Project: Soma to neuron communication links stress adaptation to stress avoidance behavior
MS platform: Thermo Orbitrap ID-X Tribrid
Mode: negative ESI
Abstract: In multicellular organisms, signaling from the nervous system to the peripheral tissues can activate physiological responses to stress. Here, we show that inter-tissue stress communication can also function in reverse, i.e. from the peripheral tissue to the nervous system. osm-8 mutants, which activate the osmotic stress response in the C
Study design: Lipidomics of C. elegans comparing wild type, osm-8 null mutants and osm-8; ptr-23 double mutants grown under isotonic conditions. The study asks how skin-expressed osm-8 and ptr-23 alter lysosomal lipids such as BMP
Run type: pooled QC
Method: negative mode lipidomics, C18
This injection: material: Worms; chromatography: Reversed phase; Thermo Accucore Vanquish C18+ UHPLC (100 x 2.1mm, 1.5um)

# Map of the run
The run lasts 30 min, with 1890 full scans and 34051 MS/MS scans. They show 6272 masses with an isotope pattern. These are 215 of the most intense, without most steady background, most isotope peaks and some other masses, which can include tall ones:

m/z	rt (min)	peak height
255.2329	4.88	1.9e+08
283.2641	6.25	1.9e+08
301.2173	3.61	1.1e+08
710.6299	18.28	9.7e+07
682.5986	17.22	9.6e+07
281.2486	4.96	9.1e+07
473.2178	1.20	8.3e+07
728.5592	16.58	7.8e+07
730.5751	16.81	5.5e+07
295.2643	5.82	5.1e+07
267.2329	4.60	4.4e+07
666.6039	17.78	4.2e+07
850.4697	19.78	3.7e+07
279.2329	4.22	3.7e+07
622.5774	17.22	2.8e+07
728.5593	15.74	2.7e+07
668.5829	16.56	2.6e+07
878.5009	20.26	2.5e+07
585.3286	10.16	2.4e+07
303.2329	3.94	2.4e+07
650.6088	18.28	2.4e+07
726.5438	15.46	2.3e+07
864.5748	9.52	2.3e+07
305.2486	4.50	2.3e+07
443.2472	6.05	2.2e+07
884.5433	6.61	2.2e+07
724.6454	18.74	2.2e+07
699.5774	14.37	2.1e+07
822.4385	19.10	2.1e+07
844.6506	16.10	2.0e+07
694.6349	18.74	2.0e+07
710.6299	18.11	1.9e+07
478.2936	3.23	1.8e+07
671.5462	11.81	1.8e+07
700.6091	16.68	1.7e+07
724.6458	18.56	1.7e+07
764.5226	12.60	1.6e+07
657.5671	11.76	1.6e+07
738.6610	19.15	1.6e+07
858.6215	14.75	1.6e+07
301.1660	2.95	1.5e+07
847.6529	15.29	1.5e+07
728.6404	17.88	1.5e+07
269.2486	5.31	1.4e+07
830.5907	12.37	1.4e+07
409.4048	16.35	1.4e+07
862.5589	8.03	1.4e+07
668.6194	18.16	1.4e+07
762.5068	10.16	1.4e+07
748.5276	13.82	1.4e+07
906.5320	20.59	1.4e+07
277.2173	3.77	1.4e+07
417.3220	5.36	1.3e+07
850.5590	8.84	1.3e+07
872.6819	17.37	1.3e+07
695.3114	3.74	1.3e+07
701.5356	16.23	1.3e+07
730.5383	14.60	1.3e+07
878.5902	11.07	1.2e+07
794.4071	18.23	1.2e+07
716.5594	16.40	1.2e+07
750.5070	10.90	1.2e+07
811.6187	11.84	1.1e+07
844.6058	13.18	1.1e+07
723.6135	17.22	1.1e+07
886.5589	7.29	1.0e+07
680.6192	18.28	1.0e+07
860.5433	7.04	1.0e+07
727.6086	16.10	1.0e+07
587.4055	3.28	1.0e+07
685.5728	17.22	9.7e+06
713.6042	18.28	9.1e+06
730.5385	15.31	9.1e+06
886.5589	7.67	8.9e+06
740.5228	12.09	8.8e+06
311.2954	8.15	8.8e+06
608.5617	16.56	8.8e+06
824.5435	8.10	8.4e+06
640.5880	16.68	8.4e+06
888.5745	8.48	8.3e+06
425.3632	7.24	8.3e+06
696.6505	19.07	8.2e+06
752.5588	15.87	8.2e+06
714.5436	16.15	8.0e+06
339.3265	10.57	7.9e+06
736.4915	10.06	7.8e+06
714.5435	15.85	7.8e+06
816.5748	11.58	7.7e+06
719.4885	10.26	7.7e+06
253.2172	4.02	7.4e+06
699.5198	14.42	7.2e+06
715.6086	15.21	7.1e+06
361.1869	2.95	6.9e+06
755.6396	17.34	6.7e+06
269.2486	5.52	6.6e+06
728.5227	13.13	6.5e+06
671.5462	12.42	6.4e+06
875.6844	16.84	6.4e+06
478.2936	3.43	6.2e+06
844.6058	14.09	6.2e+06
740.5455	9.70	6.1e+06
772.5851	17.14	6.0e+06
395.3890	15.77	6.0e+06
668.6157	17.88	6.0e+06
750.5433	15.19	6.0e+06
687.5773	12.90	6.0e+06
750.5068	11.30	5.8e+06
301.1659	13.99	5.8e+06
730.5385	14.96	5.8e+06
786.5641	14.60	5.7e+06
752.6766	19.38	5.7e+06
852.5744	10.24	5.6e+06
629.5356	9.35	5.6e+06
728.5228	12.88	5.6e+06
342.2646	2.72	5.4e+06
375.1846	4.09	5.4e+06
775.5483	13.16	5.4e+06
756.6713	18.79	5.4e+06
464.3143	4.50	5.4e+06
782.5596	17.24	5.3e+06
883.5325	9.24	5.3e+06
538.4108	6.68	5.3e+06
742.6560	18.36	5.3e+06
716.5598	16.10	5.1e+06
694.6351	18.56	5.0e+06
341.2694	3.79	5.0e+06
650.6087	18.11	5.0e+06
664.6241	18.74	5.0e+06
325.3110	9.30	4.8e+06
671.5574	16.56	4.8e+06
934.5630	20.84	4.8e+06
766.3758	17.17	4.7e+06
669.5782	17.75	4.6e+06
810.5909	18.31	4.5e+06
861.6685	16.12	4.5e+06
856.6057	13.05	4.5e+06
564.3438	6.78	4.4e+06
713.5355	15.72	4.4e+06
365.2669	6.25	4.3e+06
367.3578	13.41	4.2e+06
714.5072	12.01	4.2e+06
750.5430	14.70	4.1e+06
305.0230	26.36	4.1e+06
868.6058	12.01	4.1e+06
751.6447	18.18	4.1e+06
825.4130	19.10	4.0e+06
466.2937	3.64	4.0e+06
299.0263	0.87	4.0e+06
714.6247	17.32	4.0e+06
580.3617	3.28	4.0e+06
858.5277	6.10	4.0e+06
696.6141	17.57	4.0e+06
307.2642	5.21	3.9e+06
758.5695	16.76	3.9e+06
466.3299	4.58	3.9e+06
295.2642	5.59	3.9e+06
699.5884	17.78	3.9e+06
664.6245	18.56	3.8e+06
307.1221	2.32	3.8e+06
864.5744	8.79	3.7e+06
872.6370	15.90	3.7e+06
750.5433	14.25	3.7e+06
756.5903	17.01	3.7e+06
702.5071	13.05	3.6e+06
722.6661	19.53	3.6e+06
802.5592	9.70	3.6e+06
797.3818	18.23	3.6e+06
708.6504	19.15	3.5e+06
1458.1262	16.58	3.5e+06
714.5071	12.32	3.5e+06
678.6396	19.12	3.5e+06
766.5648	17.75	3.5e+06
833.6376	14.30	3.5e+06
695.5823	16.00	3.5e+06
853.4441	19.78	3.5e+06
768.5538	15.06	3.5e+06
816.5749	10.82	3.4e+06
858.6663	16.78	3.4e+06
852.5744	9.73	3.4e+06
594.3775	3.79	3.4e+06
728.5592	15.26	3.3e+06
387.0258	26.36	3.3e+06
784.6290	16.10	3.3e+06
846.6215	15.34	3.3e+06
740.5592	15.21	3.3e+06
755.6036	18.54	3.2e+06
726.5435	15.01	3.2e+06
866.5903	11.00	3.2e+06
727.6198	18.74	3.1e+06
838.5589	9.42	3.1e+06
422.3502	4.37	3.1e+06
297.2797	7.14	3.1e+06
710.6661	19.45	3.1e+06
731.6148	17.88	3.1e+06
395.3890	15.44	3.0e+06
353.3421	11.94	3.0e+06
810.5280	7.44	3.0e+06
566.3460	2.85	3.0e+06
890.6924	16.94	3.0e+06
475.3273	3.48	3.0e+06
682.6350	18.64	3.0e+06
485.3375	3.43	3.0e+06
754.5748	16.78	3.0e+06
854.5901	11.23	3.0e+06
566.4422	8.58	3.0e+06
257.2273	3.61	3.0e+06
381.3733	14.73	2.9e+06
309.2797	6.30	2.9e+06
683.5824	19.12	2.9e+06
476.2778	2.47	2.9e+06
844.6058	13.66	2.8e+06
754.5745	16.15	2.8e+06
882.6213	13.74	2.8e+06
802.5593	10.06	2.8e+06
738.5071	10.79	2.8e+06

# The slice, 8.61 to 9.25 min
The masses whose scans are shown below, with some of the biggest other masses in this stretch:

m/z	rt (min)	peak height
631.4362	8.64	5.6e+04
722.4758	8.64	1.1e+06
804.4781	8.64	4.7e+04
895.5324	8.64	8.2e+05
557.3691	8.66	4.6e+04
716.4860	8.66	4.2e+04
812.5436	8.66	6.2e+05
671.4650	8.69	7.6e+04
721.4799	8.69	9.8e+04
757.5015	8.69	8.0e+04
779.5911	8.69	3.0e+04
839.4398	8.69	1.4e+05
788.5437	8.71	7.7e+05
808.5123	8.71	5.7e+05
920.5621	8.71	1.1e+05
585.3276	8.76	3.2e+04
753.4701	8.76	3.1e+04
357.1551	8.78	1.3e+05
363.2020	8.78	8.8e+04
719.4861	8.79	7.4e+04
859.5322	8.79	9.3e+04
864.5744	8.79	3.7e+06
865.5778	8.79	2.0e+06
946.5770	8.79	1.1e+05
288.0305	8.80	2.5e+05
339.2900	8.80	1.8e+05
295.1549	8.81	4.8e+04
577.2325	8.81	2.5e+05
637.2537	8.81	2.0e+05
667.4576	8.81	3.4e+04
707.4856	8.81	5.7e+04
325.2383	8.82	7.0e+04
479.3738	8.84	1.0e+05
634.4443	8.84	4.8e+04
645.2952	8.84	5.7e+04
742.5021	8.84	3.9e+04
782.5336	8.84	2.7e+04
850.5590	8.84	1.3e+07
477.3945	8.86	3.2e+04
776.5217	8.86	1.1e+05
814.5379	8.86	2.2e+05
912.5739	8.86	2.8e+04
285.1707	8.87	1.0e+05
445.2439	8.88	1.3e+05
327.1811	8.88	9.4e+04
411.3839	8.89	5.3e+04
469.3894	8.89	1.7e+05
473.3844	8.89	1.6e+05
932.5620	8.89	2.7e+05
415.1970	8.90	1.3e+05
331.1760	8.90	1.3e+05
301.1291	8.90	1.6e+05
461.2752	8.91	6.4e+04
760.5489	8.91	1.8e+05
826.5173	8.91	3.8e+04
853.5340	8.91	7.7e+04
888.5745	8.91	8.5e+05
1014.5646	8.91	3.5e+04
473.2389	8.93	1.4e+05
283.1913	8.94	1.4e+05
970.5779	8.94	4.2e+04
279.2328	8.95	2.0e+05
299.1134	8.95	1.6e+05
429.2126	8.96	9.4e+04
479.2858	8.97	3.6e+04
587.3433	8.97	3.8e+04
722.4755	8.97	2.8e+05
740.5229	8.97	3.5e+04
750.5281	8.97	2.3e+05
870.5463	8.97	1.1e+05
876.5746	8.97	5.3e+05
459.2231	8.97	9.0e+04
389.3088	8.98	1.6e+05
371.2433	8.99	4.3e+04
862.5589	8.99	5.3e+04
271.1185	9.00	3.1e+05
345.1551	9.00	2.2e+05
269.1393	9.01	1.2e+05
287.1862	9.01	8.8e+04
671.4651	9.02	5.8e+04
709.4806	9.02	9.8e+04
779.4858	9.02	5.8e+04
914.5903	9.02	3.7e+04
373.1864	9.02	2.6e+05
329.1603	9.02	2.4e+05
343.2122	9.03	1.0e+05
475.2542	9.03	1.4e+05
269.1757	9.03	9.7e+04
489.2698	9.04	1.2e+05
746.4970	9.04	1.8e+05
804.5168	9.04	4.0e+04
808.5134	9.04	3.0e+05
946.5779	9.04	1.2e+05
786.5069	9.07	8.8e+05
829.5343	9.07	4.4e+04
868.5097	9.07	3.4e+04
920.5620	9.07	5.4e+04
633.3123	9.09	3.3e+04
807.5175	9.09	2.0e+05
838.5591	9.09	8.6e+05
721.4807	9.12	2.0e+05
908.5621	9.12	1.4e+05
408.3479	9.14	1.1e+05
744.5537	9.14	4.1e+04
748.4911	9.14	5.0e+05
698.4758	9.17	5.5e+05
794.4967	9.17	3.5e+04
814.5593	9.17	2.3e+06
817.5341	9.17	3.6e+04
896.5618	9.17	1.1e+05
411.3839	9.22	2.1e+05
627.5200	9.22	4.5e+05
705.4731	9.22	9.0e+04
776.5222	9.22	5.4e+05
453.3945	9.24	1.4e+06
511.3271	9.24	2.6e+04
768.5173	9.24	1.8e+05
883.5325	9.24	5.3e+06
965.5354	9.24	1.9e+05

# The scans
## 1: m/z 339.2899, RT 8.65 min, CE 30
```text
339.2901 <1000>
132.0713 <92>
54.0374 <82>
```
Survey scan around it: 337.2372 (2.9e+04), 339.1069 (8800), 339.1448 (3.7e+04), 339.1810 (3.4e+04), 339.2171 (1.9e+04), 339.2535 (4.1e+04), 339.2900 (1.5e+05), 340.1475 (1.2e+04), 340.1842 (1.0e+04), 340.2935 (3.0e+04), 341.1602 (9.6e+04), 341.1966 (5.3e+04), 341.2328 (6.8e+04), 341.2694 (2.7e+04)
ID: Ion formula probably C21H39O3-. A better scan would help confirm this.

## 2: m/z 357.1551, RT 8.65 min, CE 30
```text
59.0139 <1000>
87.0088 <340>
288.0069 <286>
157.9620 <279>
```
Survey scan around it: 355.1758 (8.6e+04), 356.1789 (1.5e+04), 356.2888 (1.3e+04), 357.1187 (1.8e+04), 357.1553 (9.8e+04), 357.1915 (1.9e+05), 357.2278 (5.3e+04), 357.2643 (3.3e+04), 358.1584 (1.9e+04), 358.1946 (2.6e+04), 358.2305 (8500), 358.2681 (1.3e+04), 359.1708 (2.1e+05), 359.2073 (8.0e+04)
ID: Ion formula probably C17H25O8-. (p = 0.73) The spectrum may be mixed.
Peak assignments:
  59.0139 C2H3O2-
  87.0088 C3H3O3-

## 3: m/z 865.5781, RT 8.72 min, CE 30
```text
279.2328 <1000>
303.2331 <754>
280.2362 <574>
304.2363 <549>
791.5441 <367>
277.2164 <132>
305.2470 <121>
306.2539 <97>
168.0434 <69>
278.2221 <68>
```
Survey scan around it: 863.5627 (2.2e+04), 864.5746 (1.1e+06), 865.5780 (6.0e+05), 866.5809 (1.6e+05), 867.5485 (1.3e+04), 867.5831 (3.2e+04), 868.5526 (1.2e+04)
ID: Likely the lipid PC 38:6 (C46H80NO8P, [M+CH3COO]-). The selected precursor is its M+1 isotope peak. (p = 0.72)

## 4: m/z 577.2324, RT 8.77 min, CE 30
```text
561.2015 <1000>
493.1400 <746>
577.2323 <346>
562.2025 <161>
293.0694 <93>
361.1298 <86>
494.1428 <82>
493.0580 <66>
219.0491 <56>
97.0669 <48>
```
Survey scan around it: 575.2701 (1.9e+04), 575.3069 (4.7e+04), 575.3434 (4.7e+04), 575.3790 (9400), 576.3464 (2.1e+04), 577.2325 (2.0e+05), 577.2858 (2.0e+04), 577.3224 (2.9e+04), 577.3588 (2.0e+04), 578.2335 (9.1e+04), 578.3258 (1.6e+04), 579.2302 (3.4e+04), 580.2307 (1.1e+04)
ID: The ion is best explained as C26H32F3N8O2S-.
Peak assignments:
  361.1298 C18H19F2N4S-
  493.1400 C20H20F3N8O2S- (C6H12 lost)
  561.2015 C25H28F3N8O2S- (CH4 lost)
  577.2323 C26H32F3N8O2S- (precursor)

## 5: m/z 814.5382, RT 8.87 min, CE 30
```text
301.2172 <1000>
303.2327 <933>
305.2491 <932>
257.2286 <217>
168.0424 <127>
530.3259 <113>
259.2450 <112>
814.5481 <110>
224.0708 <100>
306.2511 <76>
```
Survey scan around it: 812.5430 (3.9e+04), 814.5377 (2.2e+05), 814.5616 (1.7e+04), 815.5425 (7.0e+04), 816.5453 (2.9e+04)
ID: Likely formula C47H78NO8P ([M-H]-, ion C47H77NO8P-). (p = 0.99). Likely class: Glycerophospholipids.
Peak assignments:
  168.0424 C4H11NO4P-
  224.0708 C14H10NO2-
  301.2172 C20H29O2-
  303.2327 C20H31O2-
  305.2491 C20H33O2-
  530.3259 C27H49NO7P-
  814.5481 C47H77NO8P- (precursor)
Structure candidates for C47H78NO8P [M-H]-, most likely first:
  44% CCC=CCC=CCC=CCC=CCC=CCCCC(=O)OC(COC(=O)CCCCCCC=CCC=CCC=CCCCCC)COP(=O)(O)OCCN(C)C
  56% not listed

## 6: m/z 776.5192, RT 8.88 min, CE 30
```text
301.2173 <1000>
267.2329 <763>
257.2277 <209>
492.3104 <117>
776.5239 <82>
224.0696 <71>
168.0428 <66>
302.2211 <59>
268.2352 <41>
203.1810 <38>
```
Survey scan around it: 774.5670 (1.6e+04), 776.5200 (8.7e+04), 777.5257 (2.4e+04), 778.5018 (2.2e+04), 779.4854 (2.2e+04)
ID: Likely formula C44H76NO8P ([M-H]-, ion C44H75NO8P-). (p = 0.99). Likely class: Glycerophospholipids.
Peak assignments:
  168.0428 C4H11NO4P-
  224.0696 C7H15NO5P-
  257.2277 C19H29-
  267.2329 C17H31O2-
  301.2173 C20H29O2-
  492.3104 C24H47NO7P-
  776.5239 C44H75NO8P- (precursor)
Structure candidates for C44H76NO8P [M-H]-, most likely first:
  13% CCC=CCC=CCC=CCC=CCC=CCCCC(=O)OC(COC(=O)CCCCCCCC=CCCCCCCC)COP(=O)(O)OCCN(C)C (in silico)
  3% CCC=CCC=CCC=CCC=CCC=CCCCC(=O)OCC(COP(=O)(O)OCCN(C)C)OC(=O)CCCCCCCC=CCCCCCCC (in silico)
  84% not listed

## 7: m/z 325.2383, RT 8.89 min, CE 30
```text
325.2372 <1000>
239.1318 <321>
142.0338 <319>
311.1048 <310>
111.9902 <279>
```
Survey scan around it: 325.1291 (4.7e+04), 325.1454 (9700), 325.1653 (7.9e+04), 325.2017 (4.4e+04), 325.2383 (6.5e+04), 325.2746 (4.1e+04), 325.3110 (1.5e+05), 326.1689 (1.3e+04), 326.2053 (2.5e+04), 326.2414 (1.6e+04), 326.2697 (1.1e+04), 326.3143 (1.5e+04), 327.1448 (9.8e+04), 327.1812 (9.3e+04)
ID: Ion formula probably C19H33O4-. A better scan would help confirm this. The spectrum may be mixed.

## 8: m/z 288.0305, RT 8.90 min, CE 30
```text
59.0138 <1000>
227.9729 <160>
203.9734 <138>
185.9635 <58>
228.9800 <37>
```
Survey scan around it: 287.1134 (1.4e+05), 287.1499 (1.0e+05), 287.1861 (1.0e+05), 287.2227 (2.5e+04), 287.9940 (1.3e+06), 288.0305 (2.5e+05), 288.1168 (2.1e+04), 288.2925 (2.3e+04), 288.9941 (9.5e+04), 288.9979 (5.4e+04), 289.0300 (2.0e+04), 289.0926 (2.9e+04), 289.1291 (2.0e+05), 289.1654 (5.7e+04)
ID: Candidate ion formulas, none certain: C11H12Cl2N3O2-, score 0.29. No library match. The spectrum may be mixed.

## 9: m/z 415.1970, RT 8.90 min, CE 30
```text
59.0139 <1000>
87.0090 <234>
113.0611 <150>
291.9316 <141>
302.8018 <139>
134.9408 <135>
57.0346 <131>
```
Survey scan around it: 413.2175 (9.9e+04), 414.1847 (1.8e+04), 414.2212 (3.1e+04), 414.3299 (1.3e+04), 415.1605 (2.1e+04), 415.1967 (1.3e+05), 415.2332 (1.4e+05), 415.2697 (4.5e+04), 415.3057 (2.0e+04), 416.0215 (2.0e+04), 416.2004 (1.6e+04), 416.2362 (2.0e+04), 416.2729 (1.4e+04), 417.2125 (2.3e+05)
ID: Ion formula C20H31O9-; adduct and structure open. (p = 0.98).
Peak assignments:
  57.0346 C3H5O-
  59.0139 C2H3O2-
  87.0090 C3H3O3-
  113.0611 C6H9O2-

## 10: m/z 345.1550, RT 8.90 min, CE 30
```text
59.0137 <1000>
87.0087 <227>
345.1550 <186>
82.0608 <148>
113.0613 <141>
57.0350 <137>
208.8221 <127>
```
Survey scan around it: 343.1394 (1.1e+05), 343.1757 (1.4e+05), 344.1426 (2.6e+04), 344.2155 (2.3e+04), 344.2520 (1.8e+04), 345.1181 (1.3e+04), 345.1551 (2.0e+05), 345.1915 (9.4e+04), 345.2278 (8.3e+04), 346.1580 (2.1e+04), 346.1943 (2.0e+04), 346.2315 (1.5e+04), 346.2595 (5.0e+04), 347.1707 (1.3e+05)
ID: Ion formula C16H25O8-; adduct and structure open. (p = 0.97).
Peak assignments:
  57.0350 C3H5O-
  59.0137 C2H3O2-
  87.0087 C3H3O3-
  113.0613 C6H9O2-
  345.1550 C16H25O8- (precursor)

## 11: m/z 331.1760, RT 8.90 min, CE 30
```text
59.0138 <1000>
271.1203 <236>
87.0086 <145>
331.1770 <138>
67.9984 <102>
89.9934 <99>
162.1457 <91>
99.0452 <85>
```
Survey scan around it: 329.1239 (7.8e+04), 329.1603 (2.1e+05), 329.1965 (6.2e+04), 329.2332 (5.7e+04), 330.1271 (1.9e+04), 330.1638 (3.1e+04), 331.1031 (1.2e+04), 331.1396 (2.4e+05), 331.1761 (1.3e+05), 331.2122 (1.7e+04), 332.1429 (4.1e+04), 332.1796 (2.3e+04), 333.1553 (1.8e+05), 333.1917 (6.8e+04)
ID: Ion formula C16H27O7-; adduct and structure open. (p = 0.98).
Peak assignments:
  59.0138 C2H3O2-
  87.0086 C3H3O3-
  99.0452 C5H7O2-
  331.1770 C16H27O7- (precursor)

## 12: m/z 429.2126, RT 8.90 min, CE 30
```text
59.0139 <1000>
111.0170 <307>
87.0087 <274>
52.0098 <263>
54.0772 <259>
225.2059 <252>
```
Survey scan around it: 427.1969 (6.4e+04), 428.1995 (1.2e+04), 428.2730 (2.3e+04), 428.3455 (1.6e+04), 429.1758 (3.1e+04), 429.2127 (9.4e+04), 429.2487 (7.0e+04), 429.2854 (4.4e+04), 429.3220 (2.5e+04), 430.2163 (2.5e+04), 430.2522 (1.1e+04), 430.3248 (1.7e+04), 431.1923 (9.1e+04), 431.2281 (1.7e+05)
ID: Ion formula probably C21H33O9-. A better scan would help confirm this. (p = 0.82) The spectrum may be mixed.
Peak assignments:
  59.0139 C2H3O2-
  87.0087 C3H3O3-

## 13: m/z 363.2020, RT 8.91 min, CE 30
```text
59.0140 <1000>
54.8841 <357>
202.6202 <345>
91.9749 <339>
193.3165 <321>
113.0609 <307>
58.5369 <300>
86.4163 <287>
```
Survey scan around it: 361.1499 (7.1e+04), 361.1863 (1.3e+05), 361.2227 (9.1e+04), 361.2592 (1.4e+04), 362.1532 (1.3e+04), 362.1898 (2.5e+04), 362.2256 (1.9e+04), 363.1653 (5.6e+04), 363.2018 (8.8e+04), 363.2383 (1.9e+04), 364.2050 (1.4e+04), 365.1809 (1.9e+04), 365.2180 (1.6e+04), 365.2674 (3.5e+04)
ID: Ion formula C17H31O8-; adduct and structure open. (p = 0.97).
Peak assignments:
  59.0140 C2H3O2-
  113.0609 C6H9O2-

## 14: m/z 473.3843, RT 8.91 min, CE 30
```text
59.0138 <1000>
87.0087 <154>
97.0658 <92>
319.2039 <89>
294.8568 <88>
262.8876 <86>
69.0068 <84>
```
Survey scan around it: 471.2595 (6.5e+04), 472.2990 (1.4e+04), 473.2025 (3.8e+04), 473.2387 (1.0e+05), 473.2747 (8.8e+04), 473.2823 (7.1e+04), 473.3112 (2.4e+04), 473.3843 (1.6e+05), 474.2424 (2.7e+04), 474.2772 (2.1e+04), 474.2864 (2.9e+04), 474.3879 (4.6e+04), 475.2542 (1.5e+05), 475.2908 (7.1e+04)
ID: Ion formula probably C27H53O6-. A better scan would help confirm this. (p = 0.82) The spectrum may be mixed.
Peak assignments:
  59.0138 C2H3O2-
  87.0087 C3H3O3-
  97.0658 C6H9O-

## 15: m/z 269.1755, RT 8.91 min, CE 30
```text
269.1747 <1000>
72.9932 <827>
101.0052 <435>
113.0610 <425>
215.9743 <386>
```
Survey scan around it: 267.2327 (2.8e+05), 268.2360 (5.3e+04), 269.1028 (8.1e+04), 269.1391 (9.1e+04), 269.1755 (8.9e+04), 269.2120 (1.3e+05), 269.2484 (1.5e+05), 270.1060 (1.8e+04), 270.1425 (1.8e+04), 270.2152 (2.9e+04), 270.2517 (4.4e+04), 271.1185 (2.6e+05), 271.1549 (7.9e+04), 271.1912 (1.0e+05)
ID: Ion formula C15H25O4-; adduct and structure open. (p = 0.95).
Peak assignments:
  72.9932 C2HO3-
  113.0610 C6H9O2-
  269.1747 C15H25O4- (precursor)

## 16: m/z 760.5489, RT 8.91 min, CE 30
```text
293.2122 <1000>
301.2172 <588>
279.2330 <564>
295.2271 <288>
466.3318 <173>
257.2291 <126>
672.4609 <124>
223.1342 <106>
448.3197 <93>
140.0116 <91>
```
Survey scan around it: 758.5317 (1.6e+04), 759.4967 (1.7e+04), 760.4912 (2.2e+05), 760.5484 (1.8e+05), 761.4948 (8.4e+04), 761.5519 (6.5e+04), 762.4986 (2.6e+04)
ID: A weak lead: PE O-36:2;O2, C41H80NO9P, [M-H]-. (p = 0.60) The spectrum may be mixed.
Peak assignments:
  140.0116 C2H7NO4P-
  223.1342 C13H19O3-
  279.2330 C18H31O2-
  293.2122 C18H29O3-
  295.2271 C18H31O3-
  301.2172 C20H29O2-
  448.3197 C23H47NO5P-
  672.4609 C36H67NO8P- (C5H12O lost)

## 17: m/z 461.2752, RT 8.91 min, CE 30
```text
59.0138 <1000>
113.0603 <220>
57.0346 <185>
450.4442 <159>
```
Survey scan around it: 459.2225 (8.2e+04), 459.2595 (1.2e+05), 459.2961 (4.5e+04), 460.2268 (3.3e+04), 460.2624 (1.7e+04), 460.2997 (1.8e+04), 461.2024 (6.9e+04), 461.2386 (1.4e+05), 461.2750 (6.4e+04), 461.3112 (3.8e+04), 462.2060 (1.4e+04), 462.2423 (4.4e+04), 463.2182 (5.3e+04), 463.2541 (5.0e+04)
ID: Ion formula probably C23H41O9-. Another ion of the same compound would help confirm this. (p = 0.78) The spectrum may be mixed.
Peak assignments:
  57.0346 C3H5O-
  59.0138 C2H3O2-
  113.0603 C6H9O2-

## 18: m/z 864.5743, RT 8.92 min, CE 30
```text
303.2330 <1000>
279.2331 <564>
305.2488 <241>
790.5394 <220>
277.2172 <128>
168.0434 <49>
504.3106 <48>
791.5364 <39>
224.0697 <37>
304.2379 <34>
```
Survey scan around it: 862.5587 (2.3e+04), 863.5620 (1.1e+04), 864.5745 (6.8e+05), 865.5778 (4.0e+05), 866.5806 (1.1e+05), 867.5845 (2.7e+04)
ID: phosphatidylcholine; PC 18:2_20:4; C46H80NO8P; [M+CH3COO]-. Chain lengths come from the fragments; sn-positions and double-bond positions are open.
Peak assignments:
  168.0434 C4H11NO4P-
  277.2172 C18H29O2-
  279.2331 C18H31O2-
  303.2330 C20H31O2-
  305.2488 C20H33O2-
  504.3106 C25H47NO7P-
  790.5394 C45H77NO8P- (C3H6O2 lost)

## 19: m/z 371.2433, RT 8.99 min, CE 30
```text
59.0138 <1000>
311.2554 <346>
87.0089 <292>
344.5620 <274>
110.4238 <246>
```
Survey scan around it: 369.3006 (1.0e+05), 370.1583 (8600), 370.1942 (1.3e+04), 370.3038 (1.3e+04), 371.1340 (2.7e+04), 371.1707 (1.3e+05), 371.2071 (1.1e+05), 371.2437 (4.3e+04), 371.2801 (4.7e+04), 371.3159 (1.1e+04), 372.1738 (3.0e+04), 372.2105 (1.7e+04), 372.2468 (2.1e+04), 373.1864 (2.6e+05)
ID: Ion formula C20H35O6-; adduct and structure open. (p = 0.94) The spectrum may be mixed.
Peak assignments:
  59.0138 C2H3O2-
  87.0089 C3H3O3-

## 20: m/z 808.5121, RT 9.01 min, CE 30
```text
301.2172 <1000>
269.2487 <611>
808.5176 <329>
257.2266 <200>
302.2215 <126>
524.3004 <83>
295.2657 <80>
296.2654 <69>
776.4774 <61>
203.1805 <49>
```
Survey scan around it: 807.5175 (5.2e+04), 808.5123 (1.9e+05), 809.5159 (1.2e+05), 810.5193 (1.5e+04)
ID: Likely the lipid PE 38:6 (C43H74NO8P, [M+HCOO]-). (p = 0.72).
Peak assignments:
  203.1805 C15H23-
  257.2266 C19H29-
  269.2487 C17H33O2-
  301.2172 C20H29O2-
  524.3004 C24H47NO9P-
  808.5176 C44H75NO10P- (precursor)

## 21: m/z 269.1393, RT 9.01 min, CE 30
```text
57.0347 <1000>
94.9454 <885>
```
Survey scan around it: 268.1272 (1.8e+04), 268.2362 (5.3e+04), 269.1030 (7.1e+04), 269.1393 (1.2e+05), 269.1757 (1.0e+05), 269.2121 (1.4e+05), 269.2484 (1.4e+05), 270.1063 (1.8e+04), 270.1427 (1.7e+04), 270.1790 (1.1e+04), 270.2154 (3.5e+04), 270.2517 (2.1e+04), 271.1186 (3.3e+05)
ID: Ion formula probably C14H21O5-. A better scan would help confirm this. (p = 0.82) The spectrum may be mixed.
Peak assignments:
  57.0347 C3H5O-

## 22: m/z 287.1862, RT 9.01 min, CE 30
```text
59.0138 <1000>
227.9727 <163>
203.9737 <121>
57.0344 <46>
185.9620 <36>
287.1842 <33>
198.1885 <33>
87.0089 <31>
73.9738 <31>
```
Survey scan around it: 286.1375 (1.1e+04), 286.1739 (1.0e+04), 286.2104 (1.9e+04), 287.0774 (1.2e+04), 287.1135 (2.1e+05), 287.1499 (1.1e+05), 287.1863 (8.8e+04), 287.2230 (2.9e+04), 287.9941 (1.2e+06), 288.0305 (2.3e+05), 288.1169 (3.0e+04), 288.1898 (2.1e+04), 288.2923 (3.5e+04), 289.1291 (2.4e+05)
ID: Ion formula probably C15H27O5-. Another ion of the same compound would help confirm this. (p = 0.86) The spectrum may be mixed.
Peak assignments:
  57.0344 C3H5O-
  59.0138 C2H3O2-
  287.1842 C15H27O5- (precursor)

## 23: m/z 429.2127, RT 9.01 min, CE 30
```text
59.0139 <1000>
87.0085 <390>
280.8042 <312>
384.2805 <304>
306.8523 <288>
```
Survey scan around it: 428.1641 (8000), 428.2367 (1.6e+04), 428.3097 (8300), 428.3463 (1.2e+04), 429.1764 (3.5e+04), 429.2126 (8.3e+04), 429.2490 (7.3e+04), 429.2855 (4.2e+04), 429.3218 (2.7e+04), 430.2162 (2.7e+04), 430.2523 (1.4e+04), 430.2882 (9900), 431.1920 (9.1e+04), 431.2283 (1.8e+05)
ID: Ion formula probably C21H33O9-. A better scan would help confirm this. (p = 0.79) The spectrum may be mixed.
Peak assignments:
  59.0139 C2H3O2-
  87.0085 C3H3O3-

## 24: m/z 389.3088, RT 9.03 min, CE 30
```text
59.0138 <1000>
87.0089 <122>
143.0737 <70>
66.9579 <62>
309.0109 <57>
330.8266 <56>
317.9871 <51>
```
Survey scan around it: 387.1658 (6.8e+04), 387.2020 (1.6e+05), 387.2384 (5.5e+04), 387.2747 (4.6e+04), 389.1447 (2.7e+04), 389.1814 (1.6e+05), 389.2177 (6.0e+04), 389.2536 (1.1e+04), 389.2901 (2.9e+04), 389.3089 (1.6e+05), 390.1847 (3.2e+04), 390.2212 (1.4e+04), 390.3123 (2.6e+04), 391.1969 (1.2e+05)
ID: Candidate ion formulas, none certain: C22H45O3S-, score 0.27. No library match. The spectrum may be mixed.

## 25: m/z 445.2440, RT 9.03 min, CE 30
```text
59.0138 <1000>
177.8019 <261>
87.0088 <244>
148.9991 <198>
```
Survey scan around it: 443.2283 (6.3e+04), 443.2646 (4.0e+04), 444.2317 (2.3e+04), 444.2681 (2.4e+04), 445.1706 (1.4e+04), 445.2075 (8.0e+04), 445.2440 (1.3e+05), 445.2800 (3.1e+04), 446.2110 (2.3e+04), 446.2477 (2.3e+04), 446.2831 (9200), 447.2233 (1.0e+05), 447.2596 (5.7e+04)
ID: Ion formula probably C22H37O9-. A better scan would help confirm this. (p = 0.89) The spectrum may be mixed.
Peak assignments:
  59.0138 C2H3O2-
  87.0088 C3H3O3-

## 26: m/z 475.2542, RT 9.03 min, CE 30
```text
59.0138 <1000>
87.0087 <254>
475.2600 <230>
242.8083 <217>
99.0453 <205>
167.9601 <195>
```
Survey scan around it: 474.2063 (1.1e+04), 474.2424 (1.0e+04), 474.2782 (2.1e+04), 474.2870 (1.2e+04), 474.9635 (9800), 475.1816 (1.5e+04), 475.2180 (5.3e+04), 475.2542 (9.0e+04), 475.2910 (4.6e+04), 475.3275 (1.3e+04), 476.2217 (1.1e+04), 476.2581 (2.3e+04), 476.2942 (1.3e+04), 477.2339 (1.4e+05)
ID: Ion formula C23H39O10-; adduct and structure open. A better scan would help confirm this. (p = 0.92) The spectrum may be mixed.
Peak assignments:
  59.0138 C2H3O2-
  87.0087 C3H3O3-
  99.0453 C5H7O2-
  475.2600 C23H39O10- (precursor)

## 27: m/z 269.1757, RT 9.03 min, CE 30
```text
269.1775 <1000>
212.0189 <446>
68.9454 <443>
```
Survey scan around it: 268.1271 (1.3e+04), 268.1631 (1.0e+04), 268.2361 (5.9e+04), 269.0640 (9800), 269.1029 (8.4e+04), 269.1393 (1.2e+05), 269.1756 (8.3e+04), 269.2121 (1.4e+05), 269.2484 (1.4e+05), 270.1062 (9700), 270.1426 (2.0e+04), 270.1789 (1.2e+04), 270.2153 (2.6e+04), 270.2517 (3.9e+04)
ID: Ion formula probably C15H25O4-. A better scan would help confirm this. The spectrum may be mixed.

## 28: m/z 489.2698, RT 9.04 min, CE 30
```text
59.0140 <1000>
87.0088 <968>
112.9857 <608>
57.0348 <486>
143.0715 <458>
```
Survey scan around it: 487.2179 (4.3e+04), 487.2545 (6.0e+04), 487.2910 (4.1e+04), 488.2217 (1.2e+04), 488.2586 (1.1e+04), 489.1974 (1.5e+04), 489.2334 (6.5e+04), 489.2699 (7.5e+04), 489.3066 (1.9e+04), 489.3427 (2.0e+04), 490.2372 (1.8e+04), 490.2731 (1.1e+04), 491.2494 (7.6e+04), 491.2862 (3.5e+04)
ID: Ion formula probably C24H41O10-. (p = 0.51) The spectrum may be mixed.
Peak assignments:
  57.0348 C3H5O-
  59.0140 C2H3O2-
  87.0088 C3H3O3-
  143.0715 C7H11O3-

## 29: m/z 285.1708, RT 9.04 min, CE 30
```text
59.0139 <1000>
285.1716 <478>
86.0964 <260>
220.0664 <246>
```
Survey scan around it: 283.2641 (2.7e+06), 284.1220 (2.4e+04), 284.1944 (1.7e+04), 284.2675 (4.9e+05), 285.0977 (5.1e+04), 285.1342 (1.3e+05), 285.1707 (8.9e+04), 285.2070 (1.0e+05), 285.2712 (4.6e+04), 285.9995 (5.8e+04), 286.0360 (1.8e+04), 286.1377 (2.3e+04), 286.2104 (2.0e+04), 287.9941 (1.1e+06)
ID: Ion formula C15H25O5-; adduct and structure open. A better scan would help confirm this. (p = 0.94) The spectrum may be mixed.
Peak assignments:
  59.0139 C2H3O2-
  285.1716 C15H25O5- (precursor)

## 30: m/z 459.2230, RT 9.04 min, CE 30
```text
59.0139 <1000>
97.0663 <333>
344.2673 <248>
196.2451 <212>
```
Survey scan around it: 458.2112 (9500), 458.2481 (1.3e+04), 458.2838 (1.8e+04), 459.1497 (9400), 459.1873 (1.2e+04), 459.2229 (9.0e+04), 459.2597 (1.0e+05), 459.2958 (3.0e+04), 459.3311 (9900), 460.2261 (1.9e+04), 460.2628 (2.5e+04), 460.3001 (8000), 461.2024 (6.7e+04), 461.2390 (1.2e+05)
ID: Ion formula probably C22H35O10-. (p = 0.72) The spectrum may be mixed.
Peak assignments:
  59.0139 C2H3O2-
  97.0663 C6H9O-

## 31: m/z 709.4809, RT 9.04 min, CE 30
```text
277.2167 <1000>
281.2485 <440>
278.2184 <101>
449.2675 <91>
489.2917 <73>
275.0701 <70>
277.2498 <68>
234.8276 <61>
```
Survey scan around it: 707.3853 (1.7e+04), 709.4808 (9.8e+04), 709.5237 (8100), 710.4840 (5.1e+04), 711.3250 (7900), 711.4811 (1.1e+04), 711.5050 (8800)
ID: Likely formula C40H71O8P ([M-H]-, ion C40H70O8P-). (p = 0.98).
Peak assignments:
  277.2167 C18H29O2-
  281.2485 C18H33O2-
  449.2675 C22H42O7P-
Structure candidates for C40H71O8P [M-H]-, most likely first:
  48% CCC=CCC=CCC=CCCCCCCCC(=O)OC(COC(=O)CCCCCCCC=CCCCCCCCC)COP(=O)(O)OC
  52% not listed

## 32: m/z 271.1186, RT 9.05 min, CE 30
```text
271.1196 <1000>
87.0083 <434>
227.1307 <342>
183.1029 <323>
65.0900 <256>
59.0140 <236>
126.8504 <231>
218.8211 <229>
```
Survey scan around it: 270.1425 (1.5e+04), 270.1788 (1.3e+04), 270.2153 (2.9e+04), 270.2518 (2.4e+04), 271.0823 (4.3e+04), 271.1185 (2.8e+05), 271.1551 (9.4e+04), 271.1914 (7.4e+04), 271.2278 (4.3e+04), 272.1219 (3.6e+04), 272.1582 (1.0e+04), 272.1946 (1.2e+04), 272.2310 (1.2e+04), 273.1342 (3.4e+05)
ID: Ion formula C13H19O6-; adduct and structure open. A better scan would help confirm this.

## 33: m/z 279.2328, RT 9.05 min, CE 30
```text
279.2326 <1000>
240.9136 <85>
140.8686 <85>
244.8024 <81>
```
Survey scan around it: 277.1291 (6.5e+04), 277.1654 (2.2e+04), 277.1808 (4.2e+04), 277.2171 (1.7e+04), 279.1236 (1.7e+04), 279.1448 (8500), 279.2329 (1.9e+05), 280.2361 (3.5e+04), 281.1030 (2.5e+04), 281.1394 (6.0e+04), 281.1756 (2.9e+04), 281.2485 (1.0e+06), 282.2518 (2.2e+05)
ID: Ion formula C18H31O2-; adduct and structure open. A better scan would help confirm this.

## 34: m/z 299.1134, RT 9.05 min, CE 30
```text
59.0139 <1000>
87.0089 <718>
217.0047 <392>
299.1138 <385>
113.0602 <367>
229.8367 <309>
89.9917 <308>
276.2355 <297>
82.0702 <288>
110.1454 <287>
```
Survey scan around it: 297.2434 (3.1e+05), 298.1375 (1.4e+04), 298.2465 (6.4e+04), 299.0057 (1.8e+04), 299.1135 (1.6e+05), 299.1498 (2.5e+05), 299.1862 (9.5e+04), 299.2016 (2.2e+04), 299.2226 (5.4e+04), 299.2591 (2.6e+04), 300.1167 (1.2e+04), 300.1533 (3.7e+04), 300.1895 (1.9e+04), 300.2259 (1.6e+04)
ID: Ion formula probably C14H19O7-. A better scan would help confirm this. (p = 0.81) The spectrum may be mixed.
Peak assignments:
  59.0139 C2H3O2-
  87.0089 C3H3O3-
  113.0602 C6H9O2-
  299.1138 C14H19O7- (precursor)

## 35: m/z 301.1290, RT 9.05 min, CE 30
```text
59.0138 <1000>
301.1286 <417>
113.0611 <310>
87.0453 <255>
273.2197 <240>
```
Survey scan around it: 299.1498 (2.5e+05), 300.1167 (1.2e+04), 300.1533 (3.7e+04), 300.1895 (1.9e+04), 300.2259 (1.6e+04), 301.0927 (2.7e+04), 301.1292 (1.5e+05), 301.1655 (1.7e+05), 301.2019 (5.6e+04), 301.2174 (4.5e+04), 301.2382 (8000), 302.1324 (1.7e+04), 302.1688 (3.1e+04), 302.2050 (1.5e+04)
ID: Ion formula probably C14H21O7-. (p = 0.86) The spectrum may be mixed.
Peak assignments:
  59.0138 C2H3O2-
  87.0453 C4H7O2-
  113.0611 C6H9O2-
  301.1286 C14H21O7- (precursor)

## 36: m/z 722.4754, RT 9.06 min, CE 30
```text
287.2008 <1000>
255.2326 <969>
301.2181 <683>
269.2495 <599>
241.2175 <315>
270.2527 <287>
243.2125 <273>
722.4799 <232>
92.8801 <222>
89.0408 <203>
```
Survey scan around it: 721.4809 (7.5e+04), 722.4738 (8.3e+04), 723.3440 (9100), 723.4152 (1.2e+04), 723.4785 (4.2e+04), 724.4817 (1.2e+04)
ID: Likely formula C40H70NO8P ([M-H]-, ion C40H69NO8P-). (p = 0.94).
Peak assignments:
  241.2175 C15H29O2-
  243.2125 C18H27-
  255.2326 C16H31O2-
  269.2495 C17H33O2-
  287.2008 C19H27O2-
  301.2181 C20H29O2-
  722.4799 C40H69NO8P- (precursor)

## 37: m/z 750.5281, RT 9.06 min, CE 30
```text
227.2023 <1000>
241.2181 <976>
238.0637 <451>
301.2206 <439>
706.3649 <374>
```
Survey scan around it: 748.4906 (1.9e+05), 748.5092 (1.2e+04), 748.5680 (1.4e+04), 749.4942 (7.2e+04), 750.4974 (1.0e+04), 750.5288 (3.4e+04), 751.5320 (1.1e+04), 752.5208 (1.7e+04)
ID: Likely the lipid PC 30:0 (C38H76NO8P, [M+HCOO]-). (p = 0.72).
Peak assignments:
  227.2023 C14H27O2-
  238.0637 C11H13NO3P-
  241.2181 C15H29O2-

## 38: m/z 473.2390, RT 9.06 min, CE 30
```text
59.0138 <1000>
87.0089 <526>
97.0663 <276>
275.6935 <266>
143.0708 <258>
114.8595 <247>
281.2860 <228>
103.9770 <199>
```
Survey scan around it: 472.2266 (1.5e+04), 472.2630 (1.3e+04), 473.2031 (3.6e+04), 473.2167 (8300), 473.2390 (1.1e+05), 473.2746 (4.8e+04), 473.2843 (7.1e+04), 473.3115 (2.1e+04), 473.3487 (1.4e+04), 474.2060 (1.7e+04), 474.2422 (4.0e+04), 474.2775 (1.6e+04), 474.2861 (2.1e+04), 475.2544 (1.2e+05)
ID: Ion formula probably C23H37O10-. A better scan would help confirm this. (p = 0.71) The spectrum may be mixed.
Peak assignments:
  59.0138 C2H3O2-
  87.0089 C3H3O3-
  97.0663 C6H9O-
  143.0708 C7H11O3-

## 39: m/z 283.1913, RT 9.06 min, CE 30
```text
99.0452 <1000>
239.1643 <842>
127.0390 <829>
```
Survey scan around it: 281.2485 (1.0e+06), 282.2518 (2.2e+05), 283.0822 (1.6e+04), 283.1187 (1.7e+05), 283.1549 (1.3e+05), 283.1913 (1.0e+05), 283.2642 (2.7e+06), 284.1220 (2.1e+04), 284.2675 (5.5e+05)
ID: Ion formula probably C16H27O4-. (p = 0.88) The spectrum may be mixed.
Peak assignments:
  99.0452 C5H7O2-
  239.1643 C14H23O3- (C2H4O lost)

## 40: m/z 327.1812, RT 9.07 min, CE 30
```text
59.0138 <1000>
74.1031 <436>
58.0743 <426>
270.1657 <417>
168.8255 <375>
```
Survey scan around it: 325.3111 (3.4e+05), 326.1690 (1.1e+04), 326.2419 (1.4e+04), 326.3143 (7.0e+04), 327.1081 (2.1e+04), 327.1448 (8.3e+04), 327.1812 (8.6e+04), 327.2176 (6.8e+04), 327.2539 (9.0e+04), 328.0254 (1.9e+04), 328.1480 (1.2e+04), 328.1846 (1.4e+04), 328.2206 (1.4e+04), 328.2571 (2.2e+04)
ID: Ion formula probably C17H27O6-. A better scan would help confirm this. The spectrum may be mixed.

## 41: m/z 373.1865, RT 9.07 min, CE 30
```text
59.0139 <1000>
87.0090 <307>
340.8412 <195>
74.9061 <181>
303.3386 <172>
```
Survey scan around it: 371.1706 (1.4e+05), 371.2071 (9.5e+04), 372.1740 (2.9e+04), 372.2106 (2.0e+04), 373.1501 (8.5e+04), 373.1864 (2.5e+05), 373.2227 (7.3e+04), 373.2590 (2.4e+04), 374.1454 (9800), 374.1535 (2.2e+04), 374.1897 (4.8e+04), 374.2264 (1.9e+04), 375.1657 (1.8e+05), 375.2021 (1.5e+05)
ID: Ion formula probably C18H29O8-. (p = 0.90).
Peak assignments:
  59.0139 C2H3O2-
  87.0090 C3H3O3-

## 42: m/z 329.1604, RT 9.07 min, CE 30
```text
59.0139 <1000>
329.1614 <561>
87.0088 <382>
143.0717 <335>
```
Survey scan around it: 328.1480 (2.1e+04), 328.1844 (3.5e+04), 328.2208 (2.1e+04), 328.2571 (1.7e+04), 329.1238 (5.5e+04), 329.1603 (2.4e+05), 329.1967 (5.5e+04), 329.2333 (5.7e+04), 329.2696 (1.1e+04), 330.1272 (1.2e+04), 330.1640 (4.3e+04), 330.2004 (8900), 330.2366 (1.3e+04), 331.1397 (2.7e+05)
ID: Ion formula probably C16H25O7-. A better scan would help confirm this. (p = 0.88).
Peak assignments:
  59.0139 C2H3O2-
  87.0088 C3H3O3-
  143.0717 C7H11O3-
  329.1614 C16H25O7- (precursor)

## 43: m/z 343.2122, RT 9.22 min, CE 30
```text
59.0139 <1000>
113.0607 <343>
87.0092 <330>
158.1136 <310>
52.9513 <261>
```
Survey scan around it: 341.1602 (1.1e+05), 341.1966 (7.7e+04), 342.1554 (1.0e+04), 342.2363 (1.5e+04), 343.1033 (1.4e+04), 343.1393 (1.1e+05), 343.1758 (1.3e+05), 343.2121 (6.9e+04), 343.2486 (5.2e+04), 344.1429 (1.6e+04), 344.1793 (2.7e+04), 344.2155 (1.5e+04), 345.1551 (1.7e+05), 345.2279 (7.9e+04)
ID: Ion formula C18H31O6-; adduct and structure open. (p = 0.93).
Peak assignments:
  59.0139 C2H3O2-
  87.0092 C3H3O3-
  113.0607 C6H9O2-

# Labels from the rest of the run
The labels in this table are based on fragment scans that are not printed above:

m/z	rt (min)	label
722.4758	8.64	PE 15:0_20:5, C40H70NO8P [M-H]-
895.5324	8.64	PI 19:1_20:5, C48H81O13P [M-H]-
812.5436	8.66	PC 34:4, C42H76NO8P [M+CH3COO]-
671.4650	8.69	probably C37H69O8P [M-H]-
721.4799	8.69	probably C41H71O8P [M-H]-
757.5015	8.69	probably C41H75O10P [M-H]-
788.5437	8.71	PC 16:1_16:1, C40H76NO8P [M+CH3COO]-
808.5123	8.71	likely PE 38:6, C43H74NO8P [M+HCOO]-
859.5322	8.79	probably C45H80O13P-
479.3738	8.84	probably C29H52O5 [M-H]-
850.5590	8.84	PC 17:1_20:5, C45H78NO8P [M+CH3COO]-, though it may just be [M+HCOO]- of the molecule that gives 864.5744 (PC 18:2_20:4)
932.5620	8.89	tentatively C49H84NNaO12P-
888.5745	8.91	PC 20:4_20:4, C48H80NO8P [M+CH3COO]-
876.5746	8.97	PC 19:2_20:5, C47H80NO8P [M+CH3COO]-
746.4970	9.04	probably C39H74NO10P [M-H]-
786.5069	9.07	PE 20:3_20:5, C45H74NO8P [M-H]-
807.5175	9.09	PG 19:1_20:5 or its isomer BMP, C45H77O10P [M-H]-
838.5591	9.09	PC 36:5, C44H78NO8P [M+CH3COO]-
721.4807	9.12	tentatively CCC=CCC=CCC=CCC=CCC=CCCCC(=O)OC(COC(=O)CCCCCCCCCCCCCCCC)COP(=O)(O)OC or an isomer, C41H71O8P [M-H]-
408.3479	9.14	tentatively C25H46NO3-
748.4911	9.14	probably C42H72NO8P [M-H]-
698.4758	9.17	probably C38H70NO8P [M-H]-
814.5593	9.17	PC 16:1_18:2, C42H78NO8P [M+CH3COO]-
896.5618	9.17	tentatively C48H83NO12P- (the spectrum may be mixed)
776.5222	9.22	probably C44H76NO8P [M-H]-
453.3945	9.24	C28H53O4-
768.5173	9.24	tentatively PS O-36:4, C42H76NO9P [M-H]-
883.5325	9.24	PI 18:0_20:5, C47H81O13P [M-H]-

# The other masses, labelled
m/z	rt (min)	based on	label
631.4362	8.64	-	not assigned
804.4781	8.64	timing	probably [M-H+CH3COONa]- of the molecule that gives 722.4758 (PE 15:0_20:5)
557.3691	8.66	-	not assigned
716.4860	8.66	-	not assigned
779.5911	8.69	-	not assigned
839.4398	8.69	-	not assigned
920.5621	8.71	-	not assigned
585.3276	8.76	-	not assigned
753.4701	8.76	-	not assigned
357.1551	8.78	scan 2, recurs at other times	tentatively C17H25O8- (the spectrum may be mixed) (perhaps background, or a peak's tail)
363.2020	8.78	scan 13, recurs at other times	C17H31O8- (perhaps background, or a peak's tail)
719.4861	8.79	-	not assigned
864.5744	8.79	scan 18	PC 18:2_20:4, C46H80NO8P [M+CH3COO]-
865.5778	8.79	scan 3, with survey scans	probably an isotope peak of 864.5744
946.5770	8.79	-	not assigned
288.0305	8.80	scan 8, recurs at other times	not assigned (perhaps background, or a peak's tail)
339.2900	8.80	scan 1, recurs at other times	tentatively C21H39O3- (perhaps background, or a peak's tail)
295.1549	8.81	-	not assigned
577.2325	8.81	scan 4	C26H32F3N8O2S-
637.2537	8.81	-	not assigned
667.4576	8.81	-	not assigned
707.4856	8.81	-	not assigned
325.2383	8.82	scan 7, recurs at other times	tentatively C19H33O4- (the spectrum may be mixed) (perhaps background, or a peak's tail)
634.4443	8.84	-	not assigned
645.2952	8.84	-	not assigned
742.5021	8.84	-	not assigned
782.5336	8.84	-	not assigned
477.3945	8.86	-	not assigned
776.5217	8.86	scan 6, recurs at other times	probably C44H76NO8P [M-H]- (perhaps background, or a peak's tail)
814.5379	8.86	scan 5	probably C47H78NO8P [M-H]-
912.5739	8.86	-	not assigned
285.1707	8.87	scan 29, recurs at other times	probably C15H25O5- (the spectrum may be mixed) (perhaps background, or a peak's tail)
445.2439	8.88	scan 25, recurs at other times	tentatively C22H37O9- (the spectrum may be mixed) (perhaps background, or a peak's tail)
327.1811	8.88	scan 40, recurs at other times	tentatively C17H27O6- (the spectrum may be mixed) (perhaps background, or a peak's tail)
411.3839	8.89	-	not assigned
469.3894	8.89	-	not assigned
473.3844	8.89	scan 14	tentatively C27H53O6- (the spectrum may be mixed)
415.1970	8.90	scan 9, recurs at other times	C20H31O9- (perhaps background, or a peak's tail)
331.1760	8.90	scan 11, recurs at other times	C16H27O7- (perhaps background, or a peak's tail)
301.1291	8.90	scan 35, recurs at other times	tentatively C14H21O7- (the spectrum may be mixed) (perhaps background, or a peak's tail)
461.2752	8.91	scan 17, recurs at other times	tentatively C23H41O9- (the spectrum may be mixed) (perhaps background, or a peak's tail)
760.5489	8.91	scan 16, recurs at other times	tentatively PE O-36:2;O2, C41H80NO9P [M-H]- (the spectrum may be mixed) (perhaps background, or a peak's tail)
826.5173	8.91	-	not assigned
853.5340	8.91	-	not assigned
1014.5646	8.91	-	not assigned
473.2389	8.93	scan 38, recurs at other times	tentatively C23H37O10- (the spectrum may be mixed) (perhaps background, or a peak's tail)
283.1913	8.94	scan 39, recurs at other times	tentatively C16H27O4- (the spectrum may be mixed) (perhaps background, or a peak's tail)
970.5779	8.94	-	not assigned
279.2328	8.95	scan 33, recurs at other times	probably C18H31O2- (perhaps background, or a peak's tail)
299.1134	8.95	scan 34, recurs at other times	tentatively C14H19O7- (the spectrum may be mixed) (perhaps background, or a peak's tail)
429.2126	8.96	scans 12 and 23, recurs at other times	tentatively C21H33O9- (the spectrum may be mixed) (perhaps background, or a peak's tail)
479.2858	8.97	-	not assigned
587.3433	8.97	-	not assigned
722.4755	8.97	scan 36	probably C40H70NO8P [M-H]-
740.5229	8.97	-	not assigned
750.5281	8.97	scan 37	likely PC 30:0, C38H76NO8P [M+HCOO]-
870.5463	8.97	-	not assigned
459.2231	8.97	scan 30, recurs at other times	tentatively C22H35O10- (the spectrum may be mixed) (perhaps background, or a peak's tail)
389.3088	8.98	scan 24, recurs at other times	not assigned (perhaps background, or a peak's tail)
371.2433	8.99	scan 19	C20H35O6- (the spectrum may be mixed)
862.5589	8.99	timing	probably [M+HCOO]- of the molecule that gives 876.5746 (PC 19:2_20:5)
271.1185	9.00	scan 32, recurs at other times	probably C13H19O6- (perhaps background, or a peak's tail)
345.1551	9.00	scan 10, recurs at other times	C16H25O8- (perhaps background, or a peak's tail)
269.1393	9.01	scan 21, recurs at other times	tentatively C14H21O5- (the spectrum may be mixed) (perhaps background, or a peak's tail)
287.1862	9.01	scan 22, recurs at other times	tentatively C15H27O5- (the spectrum may be mixed) (perhaps background, or a peak's tail)
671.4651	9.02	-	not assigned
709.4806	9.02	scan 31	probably C40H71O8P [M-H]-
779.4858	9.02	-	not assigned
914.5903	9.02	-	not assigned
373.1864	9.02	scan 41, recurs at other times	tentatively C18H29O8- (perhaps background, or a peak's tail)
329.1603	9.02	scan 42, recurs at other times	tentatively C16H25O7- (perhaps background, or a peak's tail)
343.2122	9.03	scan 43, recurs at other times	C18H31O6- (perhaps background, or a peak's tail)
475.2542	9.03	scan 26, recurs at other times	probably C23H39O10- (the spectrum may be mixed) (perhaps background, or a peak's tail)
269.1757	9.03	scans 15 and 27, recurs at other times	C15H25O4- (perhaps background, or a peak's tail)
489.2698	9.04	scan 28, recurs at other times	tentatively C24H41O10- (the spectrum may be mixed) (perhaps background, or a peak's tail)
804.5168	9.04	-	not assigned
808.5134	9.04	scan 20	likely PE 38:6, C43H74NO8P [M+HCOO]-
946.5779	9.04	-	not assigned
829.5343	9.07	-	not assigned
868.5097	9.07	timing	probably [M-H+CH3COONa]- of the molecule that gives 786.5069 (PE 20:3_20:5)
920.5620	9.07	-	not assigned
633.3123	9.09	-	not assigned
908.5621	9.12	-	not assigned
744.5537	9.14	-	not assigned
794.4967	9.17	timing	probably [M+HCOO]- of the molecule that gives 748.4911 (C42H72NO8P)
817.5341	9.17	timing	probably [M+NO3]- of the molecule that gives 814.5593 (PC 16:1_18:2)
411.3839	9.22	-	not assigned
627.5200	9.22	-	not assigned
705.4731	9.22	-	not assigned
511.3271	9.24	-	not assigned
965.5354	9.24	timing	probably [M-H+CH3COONa]- of the molecule that gives 883.5325 (PI 18:0_20:5)

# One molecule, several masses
- At 8.64 min, 2 masses probably come from one molecule, PE 15:0_20:5 (C40H70NO8P): 722.4758 [M-H]- and 804.4781 [M-H+CH3COONa]-.
- At 8.97 min, 2 masses probably come from one molecule, PC 19:2_20:5 (C47H80NO8P): 876.5746 [M+CH3COO]- and 862.5589 [M+HCOO]-.
- At 9.07 min, 2 masses probably come from one molecule, PE 20:3_20:5 (C45H74NO8P): 786.5069 [M-H]- and 868.5097 [M-H+CH3COONa]-.
- At 9.14 min, 2 masses probably come from one molecule, C42H72NO8P: 748.4911 [M-H]- and 794.4967 [M+HCOO]-.
- At 9.17 min, 2 masses probably come from one molecule, PC 16:1_18:2 (C42H78NO8P): 814.5593 [M+CH3COO]- and 817.5341 [M+NO3]-.
- At 9.24 min, 2 masses probably come from one molecule, PI 18:0_20:5 (C47H81O13P): 883.5325 [M-H]- and 965.5354 [M-H+CH3COONa]-.